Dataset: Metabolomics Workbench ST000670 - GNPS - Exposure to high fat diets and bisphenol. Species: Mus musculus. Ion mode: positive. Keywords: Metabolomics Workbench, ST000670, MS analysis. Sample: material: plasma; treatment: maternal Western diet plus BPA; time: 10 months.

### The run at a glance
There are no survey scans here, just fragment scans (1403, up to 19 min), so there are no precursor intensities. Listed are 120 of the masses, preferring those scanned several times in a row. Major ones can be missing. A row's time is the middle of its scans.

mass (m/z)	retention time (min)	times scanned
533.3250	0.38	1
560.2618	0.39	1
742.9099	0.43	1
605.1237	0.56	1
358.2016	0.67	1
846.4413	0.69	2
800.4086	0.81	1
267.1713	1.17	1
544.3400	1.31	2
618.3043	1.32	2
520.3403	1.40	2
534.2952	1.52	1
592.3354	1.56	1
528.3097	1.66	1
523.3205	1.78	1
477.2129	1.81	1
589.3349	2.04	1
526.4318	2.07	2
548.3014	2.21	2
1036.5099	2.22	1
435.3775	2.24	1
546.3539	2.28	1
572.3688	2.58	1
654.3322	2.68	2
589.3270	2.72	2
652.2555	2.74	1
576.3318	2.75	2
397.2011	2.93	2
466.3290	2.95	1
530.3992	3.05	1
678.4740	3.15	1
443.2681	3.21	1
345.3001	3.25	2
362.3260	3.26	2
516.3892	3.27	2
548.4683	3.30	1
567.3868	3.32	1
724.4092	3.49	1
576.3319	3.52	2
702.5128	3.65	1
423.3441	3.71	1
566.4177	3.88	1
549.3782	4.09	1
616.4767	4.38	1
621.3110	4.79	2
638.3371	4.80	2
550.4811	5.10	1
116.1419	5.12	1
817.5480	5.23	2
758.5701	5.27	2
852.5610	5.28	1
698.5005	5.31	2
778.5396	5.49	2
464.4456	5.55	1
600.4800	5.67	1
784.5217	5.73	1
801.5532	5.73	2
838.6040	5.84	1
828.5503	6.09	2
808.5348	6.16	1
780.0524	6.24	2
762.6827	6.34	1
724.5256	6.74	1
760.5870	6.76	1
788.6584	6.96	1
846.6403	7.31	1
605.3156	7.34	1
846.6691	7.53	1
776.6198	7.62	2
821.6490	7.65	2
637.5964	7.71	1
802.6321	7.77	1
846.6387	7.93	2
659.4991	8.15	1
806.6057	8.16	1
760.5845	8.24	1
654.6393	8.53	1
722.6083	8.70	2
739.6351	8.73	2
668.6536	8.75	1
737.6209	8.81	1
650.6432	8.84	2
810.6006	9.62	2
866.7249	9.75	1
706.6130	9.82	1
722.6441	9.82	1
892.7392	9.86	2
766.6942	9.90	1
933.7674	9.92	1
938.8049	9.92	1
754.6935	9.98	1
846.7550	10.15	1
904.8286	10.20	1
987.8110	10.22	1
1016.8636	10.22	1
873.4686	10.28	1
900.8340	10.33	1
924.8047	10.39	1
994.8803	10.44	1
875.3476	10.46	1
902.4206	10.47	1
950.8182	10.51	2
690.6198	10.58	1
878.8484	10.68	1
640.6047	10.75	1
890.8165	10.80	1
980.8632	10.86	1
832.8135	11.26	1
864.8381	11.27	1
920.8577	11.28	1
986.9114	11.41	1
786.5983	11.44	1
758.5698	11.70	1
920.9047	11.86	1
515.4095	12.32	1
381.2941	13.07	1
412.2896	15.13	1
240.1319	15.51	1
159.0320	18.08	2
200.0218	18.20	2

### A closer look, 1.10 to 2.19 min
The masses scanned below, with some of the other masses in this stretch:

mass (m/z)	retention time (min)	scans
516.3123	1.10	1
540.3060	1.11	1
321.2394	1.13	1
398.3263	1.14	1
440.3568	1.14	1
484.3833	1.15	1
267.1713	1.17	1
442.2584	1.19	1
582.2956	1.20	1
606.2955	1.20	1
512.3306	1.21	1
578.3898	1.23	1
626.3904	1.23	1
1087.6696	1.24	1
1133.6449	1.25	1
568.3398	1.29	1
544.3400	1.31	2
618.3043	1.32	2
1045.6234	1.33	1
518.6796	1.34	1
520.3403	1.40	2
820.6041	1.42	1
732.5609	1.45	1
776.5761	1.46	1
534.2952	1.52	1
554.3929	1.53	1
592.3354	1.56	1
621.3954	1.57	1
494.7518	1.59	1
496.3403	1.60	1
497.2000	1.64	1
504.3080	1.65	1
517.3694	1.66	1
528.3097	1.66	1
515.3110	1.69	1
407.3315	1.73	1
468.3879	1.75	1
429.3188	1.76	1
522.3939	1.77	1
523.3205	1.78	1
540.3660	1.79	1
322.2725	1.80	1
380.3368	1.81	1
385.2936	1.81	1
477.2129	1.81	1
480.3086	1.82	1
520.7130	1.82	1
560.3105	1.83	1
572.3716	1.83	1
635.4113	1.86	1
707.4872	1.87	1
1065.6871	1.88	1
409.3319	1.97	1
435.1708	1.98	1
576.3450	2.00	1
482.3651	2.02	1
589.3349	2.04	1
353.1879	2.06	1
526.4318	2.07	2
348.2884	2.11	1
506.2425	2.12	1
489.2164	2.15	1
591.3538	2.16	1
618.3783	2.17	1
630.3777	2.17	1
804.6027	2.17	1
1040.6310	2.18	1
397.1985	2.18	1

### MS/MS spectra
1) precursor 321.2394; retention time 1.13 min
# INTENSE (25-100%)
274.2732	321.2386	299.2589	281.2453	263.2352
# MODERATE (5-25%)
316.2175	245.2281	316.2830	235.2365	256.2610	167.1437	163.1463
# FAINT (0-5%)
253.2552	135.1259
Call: Best ion formula, uncertain: C18H34NaO3+. This ion alone may not settle the call. Much of the strong signal is not assigned to this ion.

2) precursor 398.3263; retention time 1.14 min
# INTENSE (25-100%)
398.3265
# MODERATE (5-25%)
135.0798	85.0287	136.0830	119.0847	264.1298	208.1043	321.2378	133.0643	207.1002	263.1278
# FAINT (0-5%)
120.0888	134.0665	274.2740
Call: Level 3: CAR 16:1 | C23H43NO4 | [M+H]+.
Assigned peaks:
  m/z 398.3265 C23H44NO4+ precursor
  m/z 274.2740 C16H36NO2+
  m/z 207.1002 C12H15O3+
  m/z 135.0798 C9H11O+
  m/z 133.0643 C9H9O+
  m/z 119.0847 C9H11+
  m/z 85.0287 C4H5O2+

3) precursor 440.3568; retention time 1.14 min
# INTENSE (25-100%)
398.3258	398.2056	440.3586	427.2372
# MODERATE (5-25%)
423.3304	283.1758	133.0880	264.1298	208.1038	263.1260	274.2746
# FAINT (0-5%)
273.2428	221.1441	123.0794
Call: Best ion formula, uncertain: C22H50NO7+. This scan alone may not settle the call.

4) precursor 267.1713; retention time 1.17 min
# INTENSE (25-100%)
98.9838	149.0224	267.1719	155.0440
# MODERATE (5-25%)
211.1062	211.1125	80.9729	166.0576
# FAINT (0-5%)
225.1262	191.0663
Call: The ion is C12H28O4P+. This scan alone may not settle the call.

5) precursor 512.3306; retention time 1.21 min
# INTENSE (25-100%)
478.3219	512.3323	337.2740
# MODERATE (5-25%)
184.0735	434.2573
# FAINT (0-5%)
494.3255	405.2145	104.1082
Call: Best ion formula, uncertain: C24H51NO8P+. This scan alone may not settle the call. Much of the strong signal is not assigned to this ion.

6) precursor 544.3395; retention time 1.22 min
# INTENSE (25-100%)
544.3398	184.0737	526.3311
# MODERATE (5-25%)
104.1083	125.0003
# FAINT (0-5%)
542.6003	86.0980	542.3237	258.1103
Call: Lipid: LPC 20:4 (C28H50NO7P, [M+H]+).
Assigned peaks:
  m/z 544.3398 C28H51NO7P+ precursor
  m/z 526.3311 C28H49NO6P+ (loss of H2O)
  m/z 184.0737 C5H15NO4P+
  m/z 125.0003 C2H6O4P+
  m/z 104.1083 C5H14NO+

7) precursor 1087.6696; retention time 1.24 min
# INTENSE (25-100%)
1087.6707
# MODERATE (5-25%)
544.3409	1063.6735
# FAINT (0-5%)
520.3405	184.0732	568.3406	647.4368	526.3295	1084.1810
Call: Comes out with scan 6, and together they fit one molecule, C28H50NO7P, as [M+H]+ there and [2M+H]+ here. That would make the ion C56H101N2O14P2+.

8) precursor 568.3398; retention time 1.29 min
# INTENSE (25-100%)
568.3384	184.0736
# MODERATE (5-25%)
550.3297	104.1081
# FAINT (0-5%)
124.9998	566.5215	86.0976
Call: Lipid: LPC 22:6 (C30H50NO7P, [M+H]+).
Assigned peaks:
  m/z 568.3384 C30H51NO7P+ precursor
  m/z 550.3297 C30H49NO6P+ (loss of H2O)
  m/z 184.0736 C5H15NO4P+
  m/z 124.9998 C2H6O4P+
  m/z 104.1081 C5H14NO+

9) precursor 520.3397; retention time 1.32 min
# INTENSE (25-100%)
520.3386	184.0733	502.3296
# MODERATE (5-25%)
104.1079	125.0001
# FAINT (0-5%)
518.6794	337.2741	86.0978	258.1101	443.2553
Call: Fragments are those of a lysophosphatidylcholine. Mass fits LPC 18:2, C26H50NO7P, as [M+H]+.
Assigned peaks:
  m/z 520.3386 C26H51NO7P+ precursor
  m/z 502.3296 C26H49NO6P+ (loss of H2O)
  m/z 337.2741 C21H37O3+
  m/z 258.1101 C8H21NO6P+
  m/z 184.0733 C5H15NO4P+
  m/z 125.0001 C2H6O4P+
  m/z 104.1079 C5H14NO+

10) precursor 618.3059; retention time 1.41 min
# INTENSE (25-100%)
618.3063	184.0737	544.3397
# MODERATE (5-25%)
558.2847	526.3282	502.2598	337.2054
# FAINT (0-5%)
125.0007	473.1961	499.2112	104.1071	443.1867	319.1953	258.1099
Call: Losses from the precursor: C2H4O2 to 558.2847. Fragments with one fitting formula: 104.1071 C5H14NO+.

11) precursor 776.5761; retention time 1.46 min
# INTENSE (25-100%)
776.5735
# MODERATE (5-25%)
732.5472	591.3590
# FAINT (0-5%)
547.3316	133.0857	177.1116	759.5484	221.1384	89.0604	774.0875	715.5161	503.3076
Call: Best ion formula, uncertain: C38H82NO14+. This scan alone may not settle the call. Confidence 0.74.
Candidates for C38H78O14 [M+NH4]+, with the chance of each:
  CCCCCCCCCCCCOCCOCCOCCOCCOCCOCCOCCOCCOCCOCCOCCOCCOCCO, p=0.14
  something else, p=0.86
Assigned peaks:
  m/z 776.5735 C38H82NO14+ precursor
  m/z 759.5484 C38H79O14+ (loss of NH3)
  m/z 591.3590 C26H55O14+
  m/z 547.3316 C24H51O13+
  m/z 221.1384 C10H21O5+
  m/z 177.1116 C8H17O4+
  m/z 133.0857 C6H13O3+

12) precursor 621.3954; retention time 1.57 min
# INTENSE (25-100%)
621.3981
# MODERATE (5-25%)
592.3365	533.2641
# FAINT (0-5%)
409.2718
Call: Best ion formula, uncertain: C30H62KO10+. This ion alone may not settle the call.

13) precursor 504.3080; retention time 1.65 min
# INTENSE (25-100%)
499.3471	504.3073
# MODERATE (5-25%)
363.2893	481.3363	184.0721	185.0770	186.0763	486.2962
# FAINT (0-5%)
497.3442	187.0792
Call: Best ion formula, uncertain: C25H47NO7P+. This scan alone may not settle the call. Much of the strong signal is not assigned to this ion.

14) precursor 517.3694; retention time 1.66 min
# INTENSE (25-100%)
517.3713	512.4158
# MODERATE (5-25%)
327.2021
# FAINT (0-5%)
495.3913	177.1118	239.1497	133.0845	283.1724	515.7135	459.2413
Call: Best ion formula, uncertain: C26H54NaO8+. This ion alone may not settle the call.

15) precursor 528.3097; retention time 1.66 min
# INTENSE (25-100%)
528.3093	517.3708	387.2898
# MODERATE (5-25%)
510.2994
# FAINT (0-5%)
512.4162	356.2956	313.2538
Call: Level 3: LPE 22:5 | C27H46NO7P | [M+H]+.
Assigned peaks:
  m/z 528.3093 C27H47NO7P+ precursor
  m/z 510.2994 C27H45NO6P+ (loss of H2O)
  m/z 387.2898 C25H39O3+

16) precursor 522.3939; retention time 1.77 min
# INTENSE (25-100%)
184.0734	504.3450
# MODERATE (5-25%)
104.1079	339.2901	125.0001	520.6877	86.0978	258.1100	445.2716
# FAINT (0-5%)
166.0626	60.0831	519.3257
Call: A weak lead: LPC O-19:1, C27H56NO6P, [M+H]+. Confidence 0.72.
Assigned peaks:
  m/z 339.2901 C21H39O3+
  m/z 258.1100 C8H21NO6P+
  m/z 184.0734 C5H15NO4P+
  m/z 125.0001 C2H6O4P+
  m/z 104.1079 C5H14NO+

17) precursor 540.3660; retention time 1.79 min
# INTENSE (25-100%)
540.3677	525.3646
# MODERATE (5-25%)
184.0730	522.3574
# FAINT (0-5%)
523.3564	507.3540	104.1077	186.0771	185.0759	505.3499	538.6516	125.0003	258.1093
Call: The ion is C26H55NO8P+.

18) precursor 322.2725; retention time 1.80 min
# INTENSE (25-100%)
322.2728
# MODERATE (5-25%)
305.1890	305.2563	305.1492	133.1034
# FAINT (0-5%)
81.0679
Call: Best ion formula, uncertain: C20H36NO2+. This scan alone may not settle the call.

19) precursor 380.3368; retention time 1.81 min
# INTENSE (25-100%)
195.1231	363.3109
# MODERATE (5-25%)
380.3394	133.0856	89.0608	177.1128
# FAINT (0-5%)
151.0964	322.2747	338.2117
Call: [M+NH4]+ of C20H42O5; probably 3,6,9,12-Tetraoxatetracosan-1-ol, CCCCCCCCCCCCOCCOCCOCCOCCO or a near isomer. Confidence 0.79. Class: Organooxygen compounds.
Assigned peaks:
  m/z 380.3394 C20H46NO5+ precursor
  m/z 363.3109 C20H43O5+ (loss of NH3)
  m/z 195.1231 C8H19O5+

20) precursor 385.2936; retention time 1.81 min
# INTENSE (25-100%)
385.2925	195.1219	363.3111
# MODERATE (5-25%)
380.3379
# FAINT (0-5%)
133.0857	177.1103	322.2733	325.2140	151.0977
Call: Comes out with scan 19, and together they fit one molecule, C20H42O5, as [M+NH4]+ there and [M+Na]+ here. [M+Na]+ of C20H42O5; probably 3,6,9,12-Tetraoxatetracosan-1-ol, CCCCCCCCCCCCOCCOCCOCCOCCO or a near isomer.

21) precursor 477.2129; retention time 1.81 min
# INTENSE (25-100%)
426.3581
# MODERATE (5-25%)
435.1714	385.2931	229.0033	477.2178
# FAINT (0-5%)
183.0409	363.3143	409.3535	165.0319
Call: Best ion formula, uncertain: C22H39O7P2+. This scan alone may not settle the call. Much of the strong signal is not assigned to this ion.

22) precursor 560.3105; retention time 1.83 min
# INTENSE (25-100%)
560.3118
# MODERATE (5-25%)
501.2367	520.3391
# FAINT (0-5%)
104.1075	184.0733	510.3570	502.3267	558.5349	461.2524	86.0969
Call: Likely the lipid LPC 18:1 (C26H52NO7P, [M+K]+). This scan alone may not settle the call. Confidence 0.77.
Assigned peaks:
  m/z 560.3118 C26H52KNO7P+ precursor
  m/z 520.3391 C26H51NO7P+ (loss of HK)
  m/z 501.2367 C23H43KO7P+ (loss of C3H9N)
  m/z 104.1075 C5H14NO+

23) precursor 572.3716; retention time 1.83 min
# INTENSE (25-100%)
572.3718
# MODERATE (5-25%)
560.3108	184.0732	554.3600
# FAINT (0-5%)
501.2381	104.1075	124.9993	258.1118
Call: Lipid: LPC 22:4 (C30H54NO7P, [M+H]+). The chain is known only by its carbons and double bonds.
Assigned peaks:
  m/z 572.3718 C30H55NO7P+ precursor
  m/z 554.3600 C30H53NO6P+ (loss of H2O)
  m/z 184.0732 C5H15NO4P+
  m/z 104.1075 C5H14NO+

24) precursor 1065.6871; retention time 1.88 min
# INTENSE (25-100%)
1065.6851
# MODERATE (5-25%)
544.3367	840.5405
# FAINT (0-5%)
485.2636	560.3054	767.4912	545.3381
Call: Elutes with scan 22, and the two masses fit one molecule, C26H52NO7P, as [M+K]+ there and [2M+Na]+ here. The ion is then C52H104N2NaO14P2+.

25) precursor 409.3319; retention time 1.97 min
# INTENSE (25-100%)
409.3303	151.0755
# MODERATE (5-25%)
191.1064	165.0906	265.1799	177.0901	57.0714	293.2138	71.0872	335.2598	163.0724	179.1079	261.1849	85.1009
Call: Candidate ion formulas, none certain: C25H45O4+, score 0.51. If right, neutral C25H44O4, [M+H]+. If C25H45O4+: assigned product ions: 335.2598 C21H35O3+, 265.1799 C16H25O3+, 191.1064 C12H15O2+, 179.1079 C11H15O2+, 177.0901 C11H13O2+, 165.0906 C10H13O2+, 151.0755 C9H11O2+, 85.1009 C6H13+.

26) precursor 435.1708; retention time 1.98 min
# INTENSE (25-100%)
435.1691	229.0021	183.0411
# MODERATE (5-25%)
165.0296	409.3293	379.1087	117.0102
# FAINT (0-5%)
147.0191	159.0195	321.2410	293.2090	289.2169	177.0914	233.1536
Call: Best ion formula, uncertain: C24H29NaO4P+. Possibly formed in the source. Confidence 0.72.
Assigned peaks:
  m/z 435.1691 C24H29NaO4P+ precursor
  m/z 379.1087 C20H21NaO4P+ (loss of C4H8)
  m/z 229.0021 C10H7NaO3P+
  m/z 165.0296 C3H11NaO4P+
  m/z 147.0191 C3H9NaO3P+

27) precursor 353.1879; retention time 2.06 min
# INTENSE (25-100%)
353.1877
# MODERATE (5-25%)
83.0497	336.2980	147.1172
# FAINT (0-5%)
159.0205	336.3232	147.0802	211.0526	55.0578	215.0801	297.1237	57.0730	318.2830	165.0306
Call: Losses from the precursor: C4H8 to 297.1237. Fragments with one fitting formula: 147.1172 C11H15+.

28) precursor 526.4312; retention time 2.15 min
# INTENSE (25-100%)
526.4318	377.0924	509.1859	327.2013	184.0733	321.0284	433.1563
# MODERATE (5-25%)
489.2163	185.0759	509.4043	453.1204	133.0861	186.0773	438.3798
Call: Losses from the precursor: NH3 to 509.4043.

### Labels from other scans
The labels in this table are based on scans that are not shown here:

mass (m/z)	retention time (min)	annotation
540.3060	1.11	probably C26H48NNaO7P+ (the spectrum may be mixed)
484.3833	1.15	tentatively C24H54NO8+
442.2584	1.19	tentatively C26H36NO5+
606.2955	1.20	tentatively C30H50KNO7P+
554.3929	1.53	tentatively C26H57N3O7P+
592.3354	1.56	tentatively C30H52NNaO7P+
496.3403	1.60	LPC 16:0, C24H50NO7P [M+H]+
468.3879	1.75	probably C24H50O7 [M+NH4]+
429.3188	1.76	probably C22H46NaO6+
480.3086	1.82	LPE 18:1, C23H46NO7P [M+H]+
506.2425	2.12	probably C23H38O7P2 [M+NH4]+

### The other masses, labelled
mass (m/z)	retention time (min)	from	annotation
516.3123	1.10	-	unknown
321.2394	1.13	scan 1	tentatively C18H34NaO3+ (the spectrum may be mixed)
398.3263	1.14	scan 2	CAR 16:1, C23H43NO4 [M+H]+
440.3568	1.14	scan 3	tentatively C22H50NO7+
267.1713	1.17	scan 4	probably C12H28O4P+
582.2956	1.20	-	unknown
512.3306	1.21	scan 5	tentatively C24H51NO8P+ (the spectrum may be mixed)
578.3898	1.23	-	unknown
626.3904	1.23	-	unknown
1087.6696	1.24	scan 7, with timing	probably [2M+H]+ of the molecule that gives 544.3400 (LPC 20:4)
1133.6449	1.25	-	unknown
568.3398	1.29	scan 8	LPC 22:6, C30H50NO7P [M+H]+
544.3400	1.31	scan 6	LPC 20:4, C28H50NO7P [M+H]+
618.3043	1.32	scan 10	unknown
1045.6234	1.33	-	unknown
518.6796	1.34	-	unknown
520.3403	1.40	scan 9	LPC 18:2, C26H50NO7P [M+H]+
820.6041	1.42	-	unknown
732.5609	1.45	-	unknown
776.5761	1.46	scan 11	tentatively C38H82NO14+
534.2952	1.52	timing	probably [M+K]+ of the molecule that gives 496.3403 (LPC 16:0)
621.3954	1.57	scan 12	tentatively C30H62KO10+
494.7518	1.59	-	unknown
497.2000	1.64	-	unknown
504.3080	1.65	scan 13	tentatively C25H47NO7P+ (the spectrum may be mixed)
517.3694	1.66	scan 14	tentatively C26H54NaO8+
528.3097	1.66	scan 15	LPE 22:5, C27H46NO7P [M+H]+
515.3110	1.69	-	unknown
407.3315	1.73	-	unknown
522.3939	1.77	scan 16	tentatively LPC O-19:1, C27H56NO6P [M+H]+
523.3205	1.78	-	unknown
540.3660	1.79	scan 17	probably C26H55NO8P+
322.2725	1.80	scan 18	tentatively C20H36NO2+
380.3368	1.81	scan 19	likely 3,6,9,12-Tetraoxatetracosan-1-ol or an isomer, C20H42O5 [M+NH4]+, usually a lab contaminant
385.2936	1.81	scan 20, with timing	probably [M+Na]+ of the molecule that gives 380.3368 (likely 3,6,9,12-Tetraoxatetracosan-1-ol or an isomer), usually a lab contaminant
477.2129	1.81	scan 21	tentatively C22H39O7P2+ (the spectrum may be mixed)
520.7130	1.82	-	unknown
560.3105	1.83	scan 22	likely LPC 18:1, C26H52NO7P [M+K]+
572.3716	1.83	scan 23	LPC 22:4, C30H54NO7P [M+H]+
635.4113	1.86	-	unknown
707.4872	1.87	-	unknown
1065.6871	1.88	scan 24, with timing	probably [2M+Na]+ of the molecule that gives 560.3105 (likely LPC 18:1)
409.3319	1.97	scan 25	unknown
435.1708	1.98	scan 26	tentatively C24H29NaO4P+
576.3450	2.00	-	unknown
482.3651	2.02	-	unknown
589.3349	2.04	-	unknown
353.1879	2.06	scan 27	unknown
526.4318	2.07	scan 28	unknown
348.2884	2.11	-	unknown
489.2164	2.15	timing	probably [M+H]+ of the molecule that gives 506.2425 (C23H38O7P2)
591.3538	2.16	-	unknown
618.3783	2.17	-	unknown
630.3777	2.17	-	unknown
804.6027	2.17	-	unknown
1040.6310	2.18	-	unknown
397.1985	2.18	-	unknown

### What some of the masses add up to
- At 1.31 min, 2 masses probably come from one molecule, LPC 20:4 (C28H50NO7P): 544.3400 [M+H]+ and 1087.6696 [2M+H]+.
- At 1.60 min, 2 masses probably come from one molecule, LPC 16:0 (C24H50NO7P): 496.3403 [M+H]+ and 534.2952 [M+K]+.
- At 1.81 min, 2 masses probably come from one molecule, likely 3,6,9,12-Tetraoxatetracosan-1-ol or an isomer (C20H42O5), usually a lab contaminant: 380.3368 [M+NH4]+ and 385.2936 [M+Na]+.
- At 1.83 min, 2 masses probably come from one molecule, likely LPC 18:1 (C26H52NO7P): 560.3105 [M+K]+ and 1065.6871 [2M+Na]+.
- At 2.12 min, 2 masses probably come from one molecule, C23H38O7P2: 506.2425 [M+NH4]+ and 489.2164 [M+H]+.